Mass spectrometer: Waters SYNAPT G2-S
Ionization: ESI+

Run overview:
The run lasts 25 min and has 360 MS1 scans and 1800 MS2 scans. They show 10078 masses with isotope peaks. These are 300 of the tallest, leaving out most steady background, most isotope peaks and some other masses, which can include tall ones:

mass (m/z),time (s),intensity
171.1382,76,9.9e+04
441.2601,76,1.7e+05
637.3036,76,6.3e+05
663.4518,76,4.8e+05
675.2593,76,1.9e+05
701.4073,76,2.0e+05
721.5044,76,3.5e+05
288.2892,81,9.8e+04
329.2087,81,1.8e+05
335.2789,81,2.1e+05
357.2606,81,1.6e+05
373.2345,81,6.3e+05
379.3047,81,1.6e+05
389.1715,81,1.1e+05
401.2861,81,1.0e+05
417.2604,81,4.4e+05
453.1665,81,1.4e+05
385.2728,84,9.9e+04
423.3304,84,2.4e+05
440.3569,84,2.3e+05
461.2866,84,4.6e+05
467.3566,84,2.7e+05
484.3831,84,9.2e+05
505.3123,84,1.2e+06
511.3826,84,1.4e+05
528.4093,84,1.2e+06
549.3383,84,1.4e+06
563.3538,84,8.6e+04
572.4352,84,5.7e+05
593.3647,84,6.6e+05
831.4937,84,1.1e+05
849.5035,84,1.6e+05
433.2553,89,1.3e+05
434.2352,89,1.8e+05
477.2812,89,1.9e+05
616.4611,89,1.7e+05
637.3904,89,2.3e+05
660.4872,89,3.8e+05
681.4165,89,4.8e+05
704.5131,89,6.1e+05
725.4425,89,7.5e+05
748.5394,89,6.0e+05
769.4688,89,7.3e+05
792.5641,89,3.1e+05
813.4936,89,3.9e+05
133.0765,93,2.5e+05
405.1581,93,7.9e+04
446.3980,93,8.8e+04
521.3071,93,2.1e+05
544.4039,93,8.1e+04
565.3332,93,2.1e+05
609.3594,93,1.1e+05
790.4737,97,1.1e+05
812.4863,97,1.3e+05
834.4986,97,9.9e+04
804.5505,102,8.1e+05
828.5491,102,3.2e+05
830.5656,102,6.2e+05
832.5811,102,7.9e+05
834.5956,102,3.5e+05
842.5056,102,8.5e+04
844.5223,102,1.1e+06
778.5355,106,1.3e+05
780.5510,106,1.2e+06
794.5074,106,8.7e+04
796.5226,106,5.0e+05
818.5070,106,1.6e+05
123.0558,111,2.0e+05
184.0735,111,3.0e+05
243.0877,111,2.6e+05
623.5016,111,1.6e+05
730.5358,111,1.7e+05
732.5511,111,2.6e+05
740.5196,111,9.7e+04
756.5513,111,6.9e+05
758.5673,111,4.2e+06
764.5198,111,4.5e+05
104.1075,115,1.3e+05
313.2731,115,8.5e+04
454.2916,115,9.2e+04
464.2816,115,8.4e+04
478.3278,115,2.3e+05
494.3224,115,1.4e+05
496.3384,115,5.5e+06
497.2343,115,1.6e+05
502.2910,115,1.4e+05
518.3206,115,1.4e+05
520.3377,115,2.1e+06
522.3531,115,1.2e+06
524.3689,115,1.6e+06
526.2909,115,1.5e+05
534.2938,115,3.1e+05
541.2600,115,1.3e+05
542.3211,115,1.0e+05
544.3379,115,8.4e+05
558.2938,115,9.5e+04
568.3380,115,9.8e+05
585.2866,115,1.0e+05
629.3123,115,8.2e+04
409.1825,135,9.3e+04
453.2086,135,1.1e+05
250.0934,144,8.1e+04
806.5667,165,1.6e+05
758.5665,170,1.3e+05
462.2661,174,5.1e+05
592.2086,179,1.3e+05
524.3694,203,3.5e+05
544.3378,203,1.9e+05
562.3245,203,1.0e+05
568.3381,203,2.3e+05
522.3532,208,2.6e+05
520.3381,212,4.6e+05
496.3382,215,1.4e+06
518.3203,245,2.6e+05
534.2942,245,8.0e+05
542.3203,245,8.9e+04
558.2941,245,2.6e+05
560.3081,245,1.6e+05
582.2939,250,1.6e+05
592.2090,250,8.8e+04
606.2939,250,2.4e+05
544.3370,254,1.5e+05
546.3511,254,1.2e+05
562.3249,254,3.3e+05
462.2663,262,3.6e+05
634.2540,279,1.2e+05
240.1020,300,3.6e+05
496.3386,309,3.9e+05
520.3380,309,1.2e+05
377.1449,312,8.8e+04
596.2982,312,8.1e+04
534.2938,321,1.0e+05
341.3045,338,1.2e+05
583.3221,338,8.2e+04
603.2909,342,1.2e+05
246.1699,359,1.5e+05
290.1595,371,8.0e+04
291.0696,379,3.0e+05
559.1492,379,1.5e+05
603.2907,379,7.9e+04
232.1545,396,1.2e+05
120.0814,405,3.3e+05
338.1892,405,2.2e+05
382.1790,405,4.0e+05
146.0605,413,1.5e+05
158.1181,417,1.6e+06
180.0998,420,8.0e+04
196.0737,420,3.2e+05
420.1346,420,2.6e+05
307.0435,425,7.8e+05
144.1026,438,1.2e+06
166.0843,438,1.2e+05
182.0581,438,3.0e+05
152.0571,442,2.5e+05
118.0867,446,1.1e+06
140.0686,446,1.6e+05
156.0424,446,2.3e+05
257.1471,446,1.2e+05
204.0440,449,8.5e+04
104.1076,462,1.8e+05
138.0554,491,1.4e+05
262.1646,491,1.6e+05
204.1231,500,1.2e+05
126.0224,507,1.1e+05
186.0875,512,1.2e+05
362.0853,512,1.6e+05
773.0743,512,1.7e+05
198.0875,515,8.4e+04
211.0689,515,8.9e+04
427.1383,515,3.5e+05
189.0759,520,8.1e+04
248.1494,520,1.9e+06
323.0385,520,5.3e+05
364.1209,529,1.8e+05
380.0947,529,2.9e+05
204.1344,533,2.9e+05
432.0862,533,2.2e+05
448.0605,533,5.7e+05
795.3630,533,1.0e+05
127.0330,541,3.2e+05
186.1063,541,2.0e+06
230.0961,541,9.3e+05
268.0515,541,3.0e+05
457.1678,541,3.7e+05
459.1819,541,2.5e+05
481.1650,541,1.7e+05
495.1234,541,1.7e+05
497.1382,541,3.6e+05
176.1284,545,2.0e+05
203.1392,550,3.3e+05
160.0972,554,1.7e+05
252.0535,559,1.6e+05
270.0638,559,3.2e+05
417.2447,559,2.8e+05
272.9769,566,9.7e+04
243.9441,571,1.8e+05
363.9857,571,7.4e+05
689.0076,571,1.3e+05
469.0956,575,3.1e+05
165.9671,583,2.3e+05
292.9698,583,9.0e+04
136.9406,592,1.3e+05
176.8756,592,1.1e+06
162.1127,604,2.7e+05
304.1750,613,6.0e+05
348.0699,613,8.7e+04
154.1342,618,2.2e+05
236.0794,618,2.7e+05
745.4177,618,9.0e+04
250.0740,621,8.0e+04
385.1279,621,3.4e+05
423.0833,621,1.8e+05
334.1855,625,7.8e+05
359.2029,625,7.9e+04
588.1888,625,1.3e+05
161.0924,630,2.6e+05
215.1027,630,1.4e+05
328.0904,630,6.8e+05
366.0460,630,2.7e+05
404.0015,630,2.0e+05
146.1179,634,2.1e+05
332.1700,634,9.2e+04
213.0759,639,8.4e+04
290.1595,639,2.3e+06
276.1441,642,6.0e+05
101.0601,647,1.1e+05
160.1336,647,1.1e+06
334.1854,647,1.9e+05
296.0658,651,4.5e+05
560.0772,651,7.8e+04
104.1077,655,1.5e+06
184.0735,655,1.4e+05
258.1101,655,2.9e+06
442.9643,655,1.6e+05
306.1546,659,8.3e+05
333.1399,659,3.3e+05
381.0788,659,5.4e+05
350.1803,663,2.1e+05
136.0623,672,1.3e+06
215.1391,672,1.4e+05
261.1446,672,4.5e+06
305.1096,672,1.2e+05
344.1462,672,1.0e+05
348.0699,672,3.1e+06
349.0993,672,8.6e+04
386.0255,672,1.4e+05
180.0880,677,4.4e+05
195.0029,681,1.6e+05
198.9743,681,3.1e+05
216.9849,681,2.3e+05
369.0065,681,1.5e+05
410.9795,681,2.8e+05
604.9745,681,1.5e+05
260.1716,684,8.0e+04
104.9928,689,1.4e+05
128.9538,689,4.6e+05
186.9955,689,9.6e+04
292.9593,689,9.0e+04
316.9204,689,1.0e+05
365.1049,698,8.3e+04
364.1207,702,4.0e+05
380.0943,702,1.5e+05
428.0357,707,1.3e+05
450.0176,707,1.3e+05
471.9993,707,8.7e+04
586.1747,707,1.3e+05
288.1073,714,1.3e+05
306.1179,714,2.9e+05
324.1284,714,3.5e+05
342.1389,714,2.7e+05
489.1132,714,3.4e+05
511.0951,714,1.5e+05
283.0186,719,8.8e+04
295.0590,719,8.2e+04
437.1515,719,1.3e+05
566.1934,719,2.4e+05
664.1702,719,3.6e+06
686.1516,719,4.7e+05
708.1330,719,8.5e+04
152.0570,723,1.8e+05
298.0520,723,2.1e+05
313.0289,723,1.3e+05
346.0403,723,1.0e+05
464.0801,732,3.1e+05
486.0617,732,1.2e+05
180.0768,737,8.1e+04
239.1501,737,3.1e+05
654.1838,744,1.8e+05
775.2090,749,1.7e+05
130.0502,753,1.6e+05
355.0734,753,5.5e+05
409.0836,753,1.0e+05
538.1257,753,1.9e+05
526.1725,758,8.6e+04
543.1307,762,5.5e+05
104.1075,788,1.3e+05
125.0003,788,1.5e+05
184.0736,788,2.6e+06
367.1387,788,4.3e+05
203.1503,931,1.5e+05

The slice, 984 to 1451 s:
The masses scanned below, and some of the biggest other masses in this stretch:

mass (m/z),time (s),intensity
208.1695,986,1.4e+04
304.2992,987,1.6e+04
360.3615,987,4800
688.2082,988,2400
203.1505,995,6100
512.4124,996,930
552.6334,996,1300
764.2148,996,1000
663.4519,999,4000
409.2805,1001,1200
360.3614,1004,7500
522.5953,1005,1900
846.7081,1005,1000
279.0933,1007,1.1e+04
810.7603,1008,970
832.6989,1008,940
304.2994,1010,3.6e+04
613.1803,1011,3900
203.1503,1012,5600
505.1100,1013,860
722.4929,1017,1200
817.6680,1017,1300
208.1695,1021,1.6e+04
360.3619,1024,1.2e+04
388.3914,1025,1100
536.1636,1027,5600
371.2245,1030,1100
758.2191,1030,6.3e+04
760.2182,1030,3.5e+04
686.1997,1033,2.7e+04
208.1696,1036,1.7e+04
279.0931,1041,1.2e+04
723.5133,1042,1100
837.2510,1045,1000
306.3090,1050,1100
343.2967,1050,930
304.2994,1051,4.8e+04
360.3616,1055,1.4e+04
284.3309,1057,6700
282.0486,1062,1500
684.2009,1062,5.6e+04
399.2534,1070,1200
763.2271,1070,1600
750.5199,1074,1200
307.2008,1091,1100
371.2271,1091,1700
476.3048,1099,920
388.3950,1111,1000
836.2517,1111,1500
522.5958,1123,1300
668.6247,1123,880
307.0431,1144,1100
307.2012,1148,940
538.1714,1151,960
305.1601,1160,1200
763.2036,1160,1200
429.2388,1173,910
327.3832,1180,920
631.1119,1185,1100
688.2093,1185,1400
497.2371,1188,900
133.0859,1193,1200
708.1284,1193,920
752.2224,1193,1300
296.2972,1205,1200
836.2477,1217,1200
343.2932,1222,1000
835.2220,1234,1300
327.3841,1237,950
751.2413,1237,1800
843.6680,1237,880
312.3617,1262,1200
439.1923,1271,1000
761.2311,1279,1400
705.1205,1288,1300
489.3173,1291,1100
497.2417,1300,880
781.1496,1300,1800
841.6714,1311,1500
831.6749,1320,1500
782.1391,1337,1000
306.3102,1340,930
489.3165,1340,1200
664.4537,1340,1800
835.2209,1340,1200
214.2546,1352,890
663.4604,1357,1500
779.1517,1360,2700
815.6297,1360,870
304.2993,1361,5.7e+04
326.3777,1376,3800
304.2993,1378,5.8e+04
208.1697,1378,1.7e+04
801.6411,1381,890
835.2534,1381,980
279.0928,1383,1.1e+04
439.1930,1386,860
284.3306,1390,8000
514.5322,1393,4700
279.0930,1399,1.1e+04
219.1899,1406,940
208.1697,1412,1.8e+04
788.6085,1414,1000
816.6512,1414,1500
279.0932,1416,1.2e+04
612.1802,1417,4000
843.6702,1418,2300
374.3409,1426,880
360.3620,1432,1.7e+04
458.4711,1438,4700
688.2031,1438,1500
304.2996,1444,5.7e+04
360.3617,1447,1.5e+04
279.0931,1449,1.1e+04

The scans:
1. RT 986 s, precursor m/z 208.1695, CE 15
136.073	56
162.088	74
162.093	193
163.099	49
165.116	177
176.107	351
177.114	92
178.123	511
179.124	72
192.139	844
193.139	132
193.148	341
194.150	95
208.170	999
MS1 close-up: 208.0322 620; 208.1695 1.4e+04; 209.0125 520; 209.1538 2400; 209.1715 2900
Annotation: Ion formula probably C13H22NO+. This ion alone may not settle the call. Confidence 0.72.
Peak assignments: 208.170 = precursor | 192.139 = C12H18NO+ | 178.123 = C11H16NO+ | 165.116 = C10H15NO+•

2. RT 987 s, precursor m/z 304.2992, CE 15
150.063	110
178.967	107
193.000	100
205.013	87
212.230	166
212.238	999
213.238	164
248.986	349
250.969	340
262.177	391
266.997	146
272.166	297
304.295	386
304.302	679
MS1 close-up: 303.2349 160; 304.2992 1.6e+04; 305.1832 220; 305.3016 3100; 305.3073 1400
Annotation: Tentatively Benzododecinium, CCCCCCCCCCCC[N+](C)(C)Cc1ccccc1 or a related isomer (C21H38N, [M]+). Some main peaks are unassigned, so the spectrum may be mixed.

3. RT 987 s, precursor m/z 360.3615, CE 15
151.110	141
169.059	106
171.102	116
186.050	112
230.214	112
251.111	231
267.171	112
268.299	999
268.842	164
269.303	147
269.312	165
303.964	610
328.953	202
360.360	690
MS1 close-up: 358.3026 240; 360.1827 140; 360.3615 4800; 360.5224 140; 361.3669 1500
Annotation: Ion formula probably C25H46N+. Some main peaks are unassigned, so the spectrum may be mixed.

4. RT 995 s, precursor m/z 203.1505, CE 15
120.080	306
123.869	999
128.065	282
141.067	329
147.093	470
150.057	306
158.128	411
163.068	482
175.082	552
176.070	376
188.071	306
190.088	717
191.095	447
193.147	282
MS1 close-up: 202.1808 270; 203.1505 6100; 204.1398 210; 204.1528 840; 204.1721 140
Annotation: Unknown.

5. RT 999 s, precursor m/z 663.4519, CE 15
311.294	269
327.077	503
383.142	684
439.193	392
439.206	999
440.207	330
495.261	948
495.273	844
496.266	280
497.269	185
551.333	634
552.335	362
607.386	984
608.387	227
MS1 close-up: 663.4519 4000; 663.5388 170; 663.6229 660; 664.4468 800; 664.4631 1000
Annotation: Ion formula C42H64O4P+; adduct and structure open. This scan alone may not settle the call.

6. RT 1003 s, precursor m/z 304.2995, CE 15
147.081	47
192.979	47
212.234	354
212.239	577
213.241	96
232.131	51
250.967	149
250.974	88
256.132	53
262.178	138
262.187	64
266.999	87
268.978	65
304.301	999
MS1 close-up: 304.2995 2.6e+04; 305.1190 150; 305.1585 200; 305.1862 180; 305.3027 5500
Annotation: Ion formula probably C21H38N+.

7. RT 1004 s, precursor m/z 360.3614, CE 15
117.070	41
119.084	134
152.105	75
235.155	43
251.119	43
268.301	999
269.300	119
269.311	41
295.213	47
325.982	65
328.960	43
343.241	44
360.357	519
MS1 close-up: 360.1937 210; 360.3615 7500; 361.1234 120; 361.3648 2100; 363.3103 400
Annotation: Tentatively Cetalkonium, CCCCCCCCCCCCCCCC[N+](C)(C)Cc1ccccc1 or a related isomer (C25H46N, [M]+). Confidence 0.58. Likely class: Benzene and substituted derivatives.
Peak assignments: 268.301 = C18H38N+ | 117.070 = C9H9+

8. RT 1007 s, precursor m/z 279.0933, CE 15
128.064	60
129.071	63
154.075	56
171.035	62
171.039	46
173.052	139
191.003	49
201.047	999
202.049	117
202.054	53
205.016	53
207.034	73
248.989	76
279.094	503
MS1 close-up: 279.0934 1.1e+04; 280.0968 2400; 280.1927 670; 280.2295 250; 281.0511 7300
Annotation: [M+H]+ of C18H15OP; best candidate, uncertain: Triphenylphosphine oxide, O=P(c1ccccc1)(c1ccccc1)c1ccccc1. Confidence 0.58. Likely class: Benzene and substituted derivatives. This scan alone may not settle the call.
Peak assignments: 279.094 = precursor | 201.047 = C12H10OP+
Possible structures for C18H15OP [M+H]+ (probability): 58% Triphenylphosphine oxide, O=P(c1ccccc1)(c1ccccc1)c1ccccc1 | 42% other

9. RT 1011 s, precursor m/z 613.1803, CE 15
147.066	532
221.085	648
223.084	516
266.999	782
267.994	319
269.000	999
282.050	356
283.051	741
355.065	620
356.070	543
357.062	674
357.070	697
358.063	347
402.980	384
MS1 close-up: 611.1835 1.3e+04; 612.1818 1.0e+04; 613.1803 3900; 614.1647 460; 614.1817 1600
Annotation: Ranked ion formulas (unconfirmed): C25H33N4O12S+ 0.09.

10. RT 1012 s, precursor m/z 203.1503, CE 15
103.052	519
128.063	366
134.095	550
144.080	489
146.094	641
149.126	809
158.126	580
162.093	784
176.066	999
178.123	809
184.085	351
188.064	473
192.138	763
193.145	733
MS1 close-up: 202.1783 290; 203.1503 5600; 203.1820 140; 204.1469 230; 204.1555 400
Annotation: Unassigned.

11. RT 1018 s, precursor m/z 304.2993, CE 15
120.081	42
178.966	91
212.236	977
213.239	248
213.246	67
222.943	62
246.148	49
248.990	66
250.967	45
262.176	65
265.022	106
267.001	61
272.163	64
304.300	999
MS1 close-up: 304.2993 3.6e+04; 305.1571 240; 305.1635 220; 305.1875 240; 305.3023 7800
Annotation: Ion formula C21H38N+; adduct and structure open. This scan alone may not settle the call.

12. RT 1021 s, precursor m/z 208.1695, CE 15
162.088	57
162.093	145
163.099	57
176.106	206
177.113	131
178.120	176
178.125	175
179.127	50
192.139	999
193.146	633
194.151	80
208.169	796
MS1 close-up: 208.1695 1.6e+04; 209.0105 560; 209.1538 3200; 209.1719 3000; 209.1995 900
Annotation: Ion formula probably C13H22NO+. This ion alone may not settle the call. Confidence 0.55.
Peak assignments: 208.169 = precursor | 193.146 = C12H19NO+• | 192.139 = C12H18NO+

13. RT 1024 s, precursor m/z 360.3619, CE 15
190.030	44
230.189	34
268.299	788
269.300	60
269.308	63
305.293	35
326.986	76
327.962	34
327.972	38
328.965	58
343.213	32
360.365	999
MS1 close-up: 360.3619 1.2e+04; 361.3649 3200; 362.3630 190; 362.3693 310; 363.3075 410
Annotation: Tentatively Cetalkonium, CCCCCCCCCCCCCCCC[N+](C)(C)Cc1ccccc1 or a related isomer (C25H46N, [M]+). Confidence 0.58. Likely class: Benzene and substituted derivatives.
Peak assignments: 360.365 = precursor | 268.299 = C18H38N+

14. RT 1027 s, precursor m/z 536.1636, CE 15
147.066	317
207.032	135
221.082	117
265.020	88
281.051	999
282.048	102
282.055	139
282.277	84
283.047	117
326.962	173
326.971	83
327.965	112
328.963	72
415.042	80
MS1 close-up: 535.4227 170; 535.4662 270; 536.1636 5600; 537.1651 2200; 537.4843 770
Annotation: Likely siloxane background ion. Confidence 0.95.

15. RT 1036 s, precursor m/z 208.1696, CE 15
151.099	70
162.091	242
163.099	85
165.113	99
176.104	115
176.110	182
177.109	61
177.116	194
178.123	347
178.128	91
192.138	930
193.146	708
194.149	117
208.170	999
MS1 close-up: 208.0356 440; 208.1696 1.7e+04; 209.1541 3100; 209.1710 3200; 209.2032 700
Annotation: Ion formula probably C13H22NO+. Confidence 0.57.
Peak assignments: 208.170 = precursor | 193.146 = C12H19NO+• | 192.138 = C12H18NO+ | 178.123 = C11H16NO+
Possible structures for C13H21NO [M+H]+ (probability): 13% CC(C)(C)c1ccc(O)c(C(C)(C)C)n1 (in silico) | 87% other

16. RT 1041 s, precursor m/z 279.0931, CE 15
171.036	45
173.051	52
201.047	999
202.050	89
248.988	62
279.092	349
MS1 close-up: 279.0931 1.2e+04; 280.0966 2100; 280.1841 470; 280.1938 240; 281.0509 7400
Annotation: [M+H]+ of C18H15OP; best candidate, uncertain: Triphenylphosphine oxide, O=P(c1ccccc1)(c1ccccc1)c1ccccc1. This scan alone may not settle the call. Confidence 0.54.
Peak assignments: 279.092 = precursor | 201.047 = C12H10OP+
Possible structures for C18H15OP [M+H]+ (probability): 54% Triphenylphosphine oxide, O=P(c1ccccc1)(c1ccccc1)c1ccccc1 | 46% other

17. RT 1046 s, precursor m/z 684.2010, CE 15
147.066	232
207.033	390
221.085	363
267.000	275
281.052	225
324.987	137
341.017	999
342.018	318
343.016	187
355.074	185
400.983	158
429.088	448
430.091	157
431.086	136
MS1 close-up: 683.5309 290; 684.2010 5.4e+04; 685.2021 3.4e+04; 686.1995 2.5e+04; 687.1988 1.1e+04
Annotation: Likely siloxane background ion. Confidence 0.95.

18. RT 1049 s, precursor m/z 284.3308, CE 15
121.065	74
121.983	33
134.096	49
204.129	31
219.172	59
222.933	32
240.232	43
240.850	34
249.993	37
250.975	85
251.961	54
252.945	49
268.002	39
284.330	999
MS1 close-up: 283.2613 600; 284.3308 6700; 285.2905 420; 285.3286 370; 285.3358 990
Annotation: Unassigned.

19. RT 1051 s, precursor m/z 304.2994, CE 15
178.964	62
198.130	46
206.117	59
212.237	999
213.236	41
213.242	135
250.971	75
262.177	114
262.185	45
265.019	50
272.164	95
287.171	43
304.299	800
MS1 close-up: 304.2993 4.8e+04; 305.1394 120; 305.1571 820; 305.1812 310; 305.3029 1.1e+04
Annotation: Ion formula C21H38N+; adduct and structure open. This scan alone may not settle the call.

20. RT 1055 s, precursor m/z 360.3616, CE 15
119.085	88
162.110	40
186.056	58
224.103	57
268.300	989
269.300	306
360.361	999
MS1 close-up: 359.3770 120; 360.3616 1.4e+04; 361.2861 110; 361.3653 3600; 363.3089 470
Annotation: Neutral losses: C3H9NO2 to 269.300. By mass alone: 119.085 C9H11+.

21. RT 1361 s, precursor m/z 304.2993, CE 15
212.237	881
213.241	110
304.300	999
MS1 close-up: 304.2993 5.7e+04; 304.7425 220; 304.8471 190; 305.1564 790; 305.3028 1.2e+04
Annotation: Tentatively Benzododecinium, CCCCCCCCCCCC[N+](C)(C)Cc1ccccc1 or a related isomer (C21H38N, [M]+). Confidence 0.52. Likely class: Benzene and substituted derivatives.
Peak assignments: 304.300 = precursor | 212.237 = C14H30N+

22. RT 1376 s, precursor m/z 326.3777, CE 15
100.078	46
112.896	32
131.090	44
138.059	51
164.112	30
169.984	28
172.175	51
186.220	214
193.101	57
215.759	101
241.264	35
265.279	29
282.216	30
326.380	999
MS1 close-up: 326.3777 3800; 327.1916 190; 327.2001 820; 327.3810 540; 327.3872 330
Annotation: Ion formula probably C22H48N+.

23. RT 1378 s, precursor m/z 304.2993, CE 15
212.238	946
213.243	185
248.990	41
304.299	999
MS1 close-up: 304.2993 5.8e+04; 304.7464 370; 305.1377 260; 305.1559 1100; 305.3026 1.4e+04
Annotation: Tentatively Benzododecinium, CCCCCCCCCCCC[N+](C)(C)Cc1ccccc1 or a related isomer (C21H38N, [M]+). Confidence 0.58.
Peak assignments: 304.299 = precursor | 212.238 = C14H30N+

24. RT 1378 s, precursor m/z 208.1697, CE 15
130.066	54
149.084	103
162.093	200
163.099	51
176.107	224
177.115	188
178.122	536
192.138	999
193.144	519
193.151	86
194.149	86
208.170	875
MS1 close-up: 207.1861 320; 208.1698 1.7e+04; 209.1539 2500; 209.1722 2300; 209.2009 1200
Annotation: Ion formula probably C13H22NO+. The call may need more than this one scan. Confidence 0.63.
Peak assignments: 208.170 = precursor | 192.138 = C12H18NO+ | 178.122 = C11H16NO+

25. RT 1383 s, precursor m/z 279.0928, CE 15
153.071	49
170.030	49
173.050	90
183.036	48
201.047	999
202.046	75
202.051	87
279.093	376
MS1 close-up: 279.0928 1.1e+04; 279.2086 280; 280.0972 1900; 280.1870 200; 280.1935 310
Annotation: [M+H]+ of C18H15OP; best candidate, uncertain: Triphenylphosphine oxide, O=P(c1ccccc1)(c1ccccc1)c1ccccc1. Confidence 0.69. Likely class: Benzene and substituted derivatives. This scan alone may not settle the call.
Peak assignments: 279.093 = precursor | 201.047 = C12H10OP+
Possible structures for C18H15OP [M+H]+ (probability): 69% Triphenylphosphine oxide, O=P(c1ccccc1)(c1ccccc1)c1ccccc1 | 31% other

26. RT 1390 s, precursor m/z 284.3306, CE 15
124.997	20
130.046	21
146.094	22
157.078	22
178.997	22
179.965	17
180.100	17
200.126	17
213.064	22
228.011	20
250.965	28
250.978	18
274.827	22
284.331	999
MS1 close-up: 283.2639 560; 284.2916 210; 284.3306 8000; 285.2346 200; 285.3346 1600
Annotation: Ion formula probably C19H42N+.

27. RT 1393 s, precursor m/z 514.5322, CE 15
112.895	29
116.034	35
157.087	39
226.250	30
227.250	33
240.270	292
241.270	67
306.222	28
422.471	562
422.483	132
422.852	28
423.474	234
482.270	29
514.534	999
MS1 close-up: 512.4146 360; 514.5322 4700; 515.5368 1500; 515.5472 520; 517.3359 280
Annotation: Ion formula probably C36H68N+.

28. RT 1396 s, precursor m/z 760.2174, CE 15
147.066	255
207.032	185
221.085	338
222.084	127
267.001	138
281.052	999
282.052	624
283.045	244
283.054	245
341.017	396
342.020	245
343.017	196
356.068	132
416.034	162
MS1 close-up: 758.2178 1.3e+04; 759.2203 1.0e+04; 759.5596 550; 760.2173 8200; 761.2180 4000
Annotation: Likely siloxane background ion. Confidence 0.95.

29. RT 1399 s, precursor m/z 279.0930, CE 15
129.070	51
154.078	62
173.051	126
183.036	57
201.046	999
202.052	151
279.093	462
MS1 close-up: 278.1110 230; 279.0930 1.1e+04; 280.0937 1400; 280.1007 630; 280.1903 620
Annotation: [M+H]+ of C18H15OP; best candidate, uncertain: Triphenylphosphine oxide, O=P(c1ccccc1)(c1ccccc1)c1ccccc1. This scan alone may not settle the call. Confidence 0.69.
Peak assignments: 279.093 = precursor | 201.046 = C12H10OP+
Possible structures for C18H15OP [M+H]+ (probability): 69% Triphenylphosphine oxide, O=P(c1ccccc1)(c1ccccc1)c1ccccc1 | 31% other

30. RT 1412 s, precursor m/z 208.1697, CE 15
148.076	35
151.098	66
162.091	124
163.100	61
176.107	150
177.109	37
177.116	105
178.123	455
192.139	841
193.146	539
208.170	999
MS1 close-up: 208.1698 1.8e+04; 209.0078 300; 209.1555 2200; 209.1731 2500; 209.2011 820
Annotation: Ion formula probably C13H22NO+. Confidence 0.57.
Peak assignments: 208.170 = precursor | 193.146 = C12H19NO+• | 192.139 = C12H18NO+ | 178.123 = C11H16NO+
Possible structures for C13H21NO [M+H]+ (probability): 13% CC(C)(C)c1ccc(O)c(C(C)(C)C)n1 (in silico) | 87% other

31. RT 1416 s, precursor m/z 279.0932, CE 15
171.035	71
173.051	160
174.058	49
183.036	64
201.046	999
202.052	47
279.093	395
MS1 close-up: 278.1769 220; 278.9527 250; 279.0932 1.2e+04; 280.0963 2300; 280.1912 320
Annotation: [M+H]+ of C18H15OP; best candidate, uncertain: Triphenylphosphine oxide, O=P(c1ccccc1)(c1ccccc1)c1ccccc1. This scan alone may not settle the call. Confidence 0.69.
Peak assignments: 279.093 = precursor | 201.046 = C12H10OP+
Possible structures for C18H15OP [M+H]+ (probability): 69% Triphenylphosphine oxide, O=P(c1ccccc1)(c1ccccc1)c1ccccc1 | 31% other

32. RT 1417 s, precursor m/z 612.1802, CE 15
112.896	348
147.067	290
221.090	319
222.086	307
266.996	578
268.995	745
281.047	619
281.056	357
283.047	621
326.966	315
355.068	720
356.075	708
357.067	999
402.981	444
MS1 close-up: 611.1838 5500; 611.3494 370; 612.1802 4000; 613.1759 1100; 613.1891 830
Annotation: Likely siloxane background ion. This scan alone may not settle the call. Confidence 0.93.

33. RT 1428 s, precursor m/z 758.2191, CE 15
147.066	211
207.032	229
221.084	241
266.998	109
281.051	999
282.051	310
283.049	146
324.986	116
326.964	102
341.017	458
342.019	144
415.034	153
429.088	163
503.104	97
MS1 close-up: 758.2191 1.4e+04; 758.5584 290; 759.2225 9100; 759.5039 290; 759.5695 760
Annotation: Likely siloxane background ion. Confidence 0.95.

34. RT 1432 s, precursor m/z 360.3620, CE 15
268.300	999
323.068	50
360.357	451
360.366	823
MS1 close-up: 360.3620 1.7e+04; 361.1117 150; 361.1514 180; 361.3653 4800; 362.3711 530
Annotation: Tentatively Cetalkonium, CCCCCCCCCCCCCCCC[N+](C)(C)Cc1ccccc1 or a related isomer (C25H46N, [M]+). Confidence 0.58. Likely class: Benzene and substituted derivatives.
Peak assignments: 360.366 = precursor | 268.300 = C18H38N+

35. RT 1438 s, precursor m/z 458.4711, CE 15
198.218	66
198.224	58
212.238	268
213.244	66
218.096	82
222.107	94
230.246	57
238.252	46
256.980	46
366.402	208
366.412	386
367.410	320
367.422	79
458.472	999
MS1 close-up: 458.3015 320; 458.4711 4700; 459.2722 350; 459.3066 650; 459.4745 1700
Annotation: C32H60N+; most likely C32H60N as [M]+. No structure assigned.

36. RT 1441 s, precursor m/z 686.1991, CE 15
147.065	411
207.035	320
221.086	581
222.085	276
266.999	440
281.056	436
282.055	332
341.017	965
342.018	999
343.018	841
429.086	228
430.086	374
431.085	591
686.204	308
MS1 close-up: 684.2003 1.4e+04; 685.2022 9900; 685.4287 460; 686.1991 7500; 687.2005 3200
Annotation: Likely siloxane background ion. Confidence 0.95.

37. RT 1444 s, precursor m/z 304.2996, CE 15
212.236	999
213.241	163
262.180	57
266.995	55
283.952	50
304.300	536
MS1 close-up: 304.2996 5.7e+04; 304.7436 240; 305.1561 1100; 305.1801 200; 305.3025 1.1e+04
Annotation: Ion formula C21H38N+; adduct and structure open.

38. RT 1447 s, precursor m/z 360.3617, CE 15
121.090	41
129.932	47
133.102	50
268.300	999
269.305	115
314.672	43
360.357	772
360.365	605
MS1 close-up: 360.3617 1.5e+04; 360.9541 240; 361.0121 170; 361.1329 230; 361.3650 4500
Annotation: Ranked ion formulas (unconfirmed): C25H46N+ 0.26.

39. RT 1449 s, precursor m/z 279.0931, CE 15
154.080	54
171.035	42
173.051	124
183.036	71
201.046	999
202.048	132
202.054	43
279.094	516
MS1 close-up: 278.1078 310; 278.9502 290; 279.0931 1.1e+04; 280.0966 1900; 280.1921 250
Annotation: [M+H]+ of C18H15OP; best candidate, uncertain: Triphenylphosphine oxide, O=P(c1ccccc1)(c1ccccc1)c1ccccc1. Confidence 0.70. Likely class: Benzene and substituted derivatives. This scan alone may not settle the call.
Peak assignments: 279.094 = precursor | 201.046 = C12H10OP+
Possible structures for C18H15OP [M+H]+ (probability): 70% Triphenylphosphine oxide, O=P(c1ccccc1)(c1ccccc1)c1ccccc1 | 30% other

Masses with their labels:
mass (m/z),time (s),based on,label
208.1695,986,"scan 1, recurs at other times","tentatively C13H22NO+ (perhaps background, or a peak's tail)"
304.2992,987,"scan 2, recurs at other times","tentatively Benzododecinium or an isomer, C21H38N [M]+ (the spectrum may be mixed), usually a lab contaminant (perhaps background, or a peak's tail)"
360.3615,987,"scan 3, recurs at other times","tentatively C25H46N+ (the spectrum may be mixed) (perhaps background, or a peak's tail)"
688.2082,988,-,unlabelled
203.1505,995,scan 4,unlabelled
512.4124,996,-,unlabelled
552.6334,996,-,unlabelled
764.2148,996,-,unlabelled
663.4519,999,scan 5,probably C42H64O4P+
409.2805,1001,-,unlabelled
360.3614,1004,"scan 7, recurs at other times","tentatively Cetalkonium or an isomer, C25H46N [M]+, usually a lab contaminant (perhaps background, or a peak's tail)"
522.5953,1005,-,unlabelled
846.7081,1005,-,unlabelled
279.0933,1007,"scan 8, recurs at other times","tentatively Triphenylphosphine oxide, C18H15OP [M+H]+, usually a lab contaminant (perhaps background, or a peak's tail)"
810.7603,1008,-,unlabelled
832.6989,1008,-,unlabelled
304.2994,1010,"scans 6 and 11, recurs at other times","tentatively C21H38N+ (perhaps background, or a peak's tail)"
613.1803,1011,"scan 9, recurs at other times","unlabelled (perhaps background, or a peak's tail)"
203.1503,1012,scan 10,unlabelled
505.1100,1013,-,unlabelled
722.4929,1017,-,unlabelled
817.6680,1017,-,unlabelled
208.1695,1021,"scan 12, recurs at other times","tentatively C13H22NO+ (perhaps background, or a peak's tail)"
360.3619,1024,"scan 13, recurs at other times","tentatively Cetalkonium or an isomer, C25H46N [M]+, usually a lab contaminant (perhaps background, or a peak's tail)"
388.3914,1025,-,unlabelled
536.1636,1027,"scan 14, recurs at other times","probably a siloxane background ion (perhaps background, or a peak's tail)"
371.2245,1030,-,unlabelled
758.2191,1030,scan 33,probably a siloxane background ion
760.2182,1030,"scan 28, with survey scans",probably an isotope peak of 758.2191
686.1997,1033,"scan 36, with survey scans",probably an isotope peak of 684.2009
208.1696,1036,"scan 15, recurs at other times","tentatively C13H22NO+ (perhaps background, or a peak's tail)"
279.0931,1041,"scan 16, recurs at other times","tentatively Triphenylphosphine oxide, C18H15OP [M+H]+, usually a lab contaminant (perhaps background, or a peak's tail)"
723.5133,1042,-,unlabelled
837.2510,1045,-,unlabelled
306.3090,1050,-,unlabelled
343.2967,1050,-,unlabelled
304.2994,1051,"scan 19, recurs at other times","probably C21H38N+ (perhaps background, or a peak's tail)"
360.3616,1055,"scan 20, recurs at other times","unlabelled (perhaps background, or a peak's tail)"
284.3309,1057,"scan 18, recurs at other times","unlabelled (perhaps background, or a peak's tail)"
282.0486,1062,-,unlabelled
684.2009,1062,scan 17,probably a siloxane background ion
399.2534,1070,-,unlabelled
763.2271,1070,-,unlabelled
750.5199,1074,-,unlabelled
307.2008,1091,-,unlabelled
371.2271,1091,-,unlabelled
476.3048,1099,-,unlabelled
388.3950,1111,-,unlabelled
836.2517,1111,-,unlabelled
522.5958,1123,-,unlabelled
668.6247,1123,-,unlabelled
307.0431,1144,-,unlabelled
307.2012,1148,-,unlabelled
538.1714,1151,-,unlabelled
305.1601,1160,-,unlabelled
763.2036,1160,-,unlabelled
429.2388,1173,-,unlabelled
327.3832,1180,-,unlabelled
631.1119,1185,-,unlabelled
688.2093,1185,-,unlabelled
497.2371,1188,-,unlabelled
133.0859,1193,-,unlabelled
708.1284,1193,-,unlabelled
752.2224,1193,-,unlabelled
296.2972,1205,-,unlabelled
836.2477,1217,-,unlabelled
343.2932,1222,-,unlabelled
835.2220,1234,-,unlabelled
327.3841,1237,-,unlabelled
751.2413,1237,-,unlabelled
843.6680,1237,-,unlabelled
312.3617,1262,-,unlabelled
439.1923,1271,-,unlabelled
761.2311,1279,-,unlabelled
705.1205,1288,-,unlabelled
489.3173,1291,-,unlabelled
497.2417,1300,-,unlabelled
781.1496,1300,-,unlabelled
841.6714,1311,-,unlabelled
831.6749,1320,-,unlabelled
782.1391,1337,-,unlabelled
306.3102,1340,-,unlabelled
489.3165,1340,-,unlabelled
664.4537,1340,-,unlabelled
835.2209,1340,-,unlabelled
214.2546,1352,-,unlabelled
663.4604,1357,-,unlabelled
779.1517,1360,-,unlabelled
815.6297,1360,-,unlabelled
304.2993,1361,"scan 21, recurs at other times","tentatively Benzododecinium or an isomer, C21H38N [M]+, usually a lab contaminant (perhaps background, or a peak's tail)"
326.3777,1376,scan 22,tentatively C22H48N+
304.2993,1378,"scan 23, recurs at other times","tentatively Benzododecinium or an isomer, C21H38N [M]+, usually a lab contaminant (perhaps background, or a peak's tail)"
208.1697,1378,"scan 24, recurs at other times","tentatively C13H22NO+ (perhaps background, or a peak's tail)"
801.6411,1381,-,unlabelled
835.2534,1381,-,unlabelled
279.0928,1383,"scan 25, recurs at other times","tentatively Triphenylphosphine oxide, C18H15OP [M+H]+, usually a lab contaminant (perhaps background, or a peak's tail)"
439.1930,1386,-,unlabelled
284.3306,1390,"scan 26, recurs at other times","tentatively C19H42N+ (perhaps background, or a peak's tail)"
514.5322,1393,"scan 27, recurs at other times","tentatively C36H68N+ (perhaps background, or a peak's tail)"
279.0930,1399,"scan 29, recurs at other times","tentatively Triphenylphosphine oxide, C18H15OP [M+H]+, usually a lab contaminant (perhaps background, or a peak's tail)"
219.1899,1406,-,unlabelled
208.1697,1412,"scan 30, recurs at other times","tentatively C13H22NO+ (perhaps background, or a peak's tail)"
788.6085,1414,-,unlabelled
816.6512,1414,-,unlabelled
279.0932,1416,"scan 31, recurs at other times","tentatively Triphenylphosphine oxide, C18H15OP [M+H]+, usually a lab contaminant (perhaps background, or a peak's tail)"
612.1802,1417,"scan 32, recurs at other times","probably a siloxane background ion (perhaps background, or a peak's tail)"
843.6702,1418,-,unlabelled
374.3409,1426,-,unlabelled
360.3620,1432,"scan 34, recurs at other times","tentatively Cetalkonium or an isomer, C25H46N [M]+, usually a lab contaminant (perhaps background, or a peak's tail)"
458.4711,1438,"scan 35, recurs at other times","probably C32H60N [M]+ (perhaps background, or a peak's tail)"
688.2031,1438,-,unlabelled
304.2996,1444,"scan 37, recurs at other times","probably C21H38N+ (perhaps background, or a peak's tail)"
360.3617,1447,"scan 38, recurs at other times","unlabelled (perhaps background, or a peak's tail)"
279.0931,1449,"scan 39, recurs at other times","tentatively Triphenylphosphine oxide, C18H15OP [M+H]+, usually a lab contaminant (perhaps background, or a peak's tail)"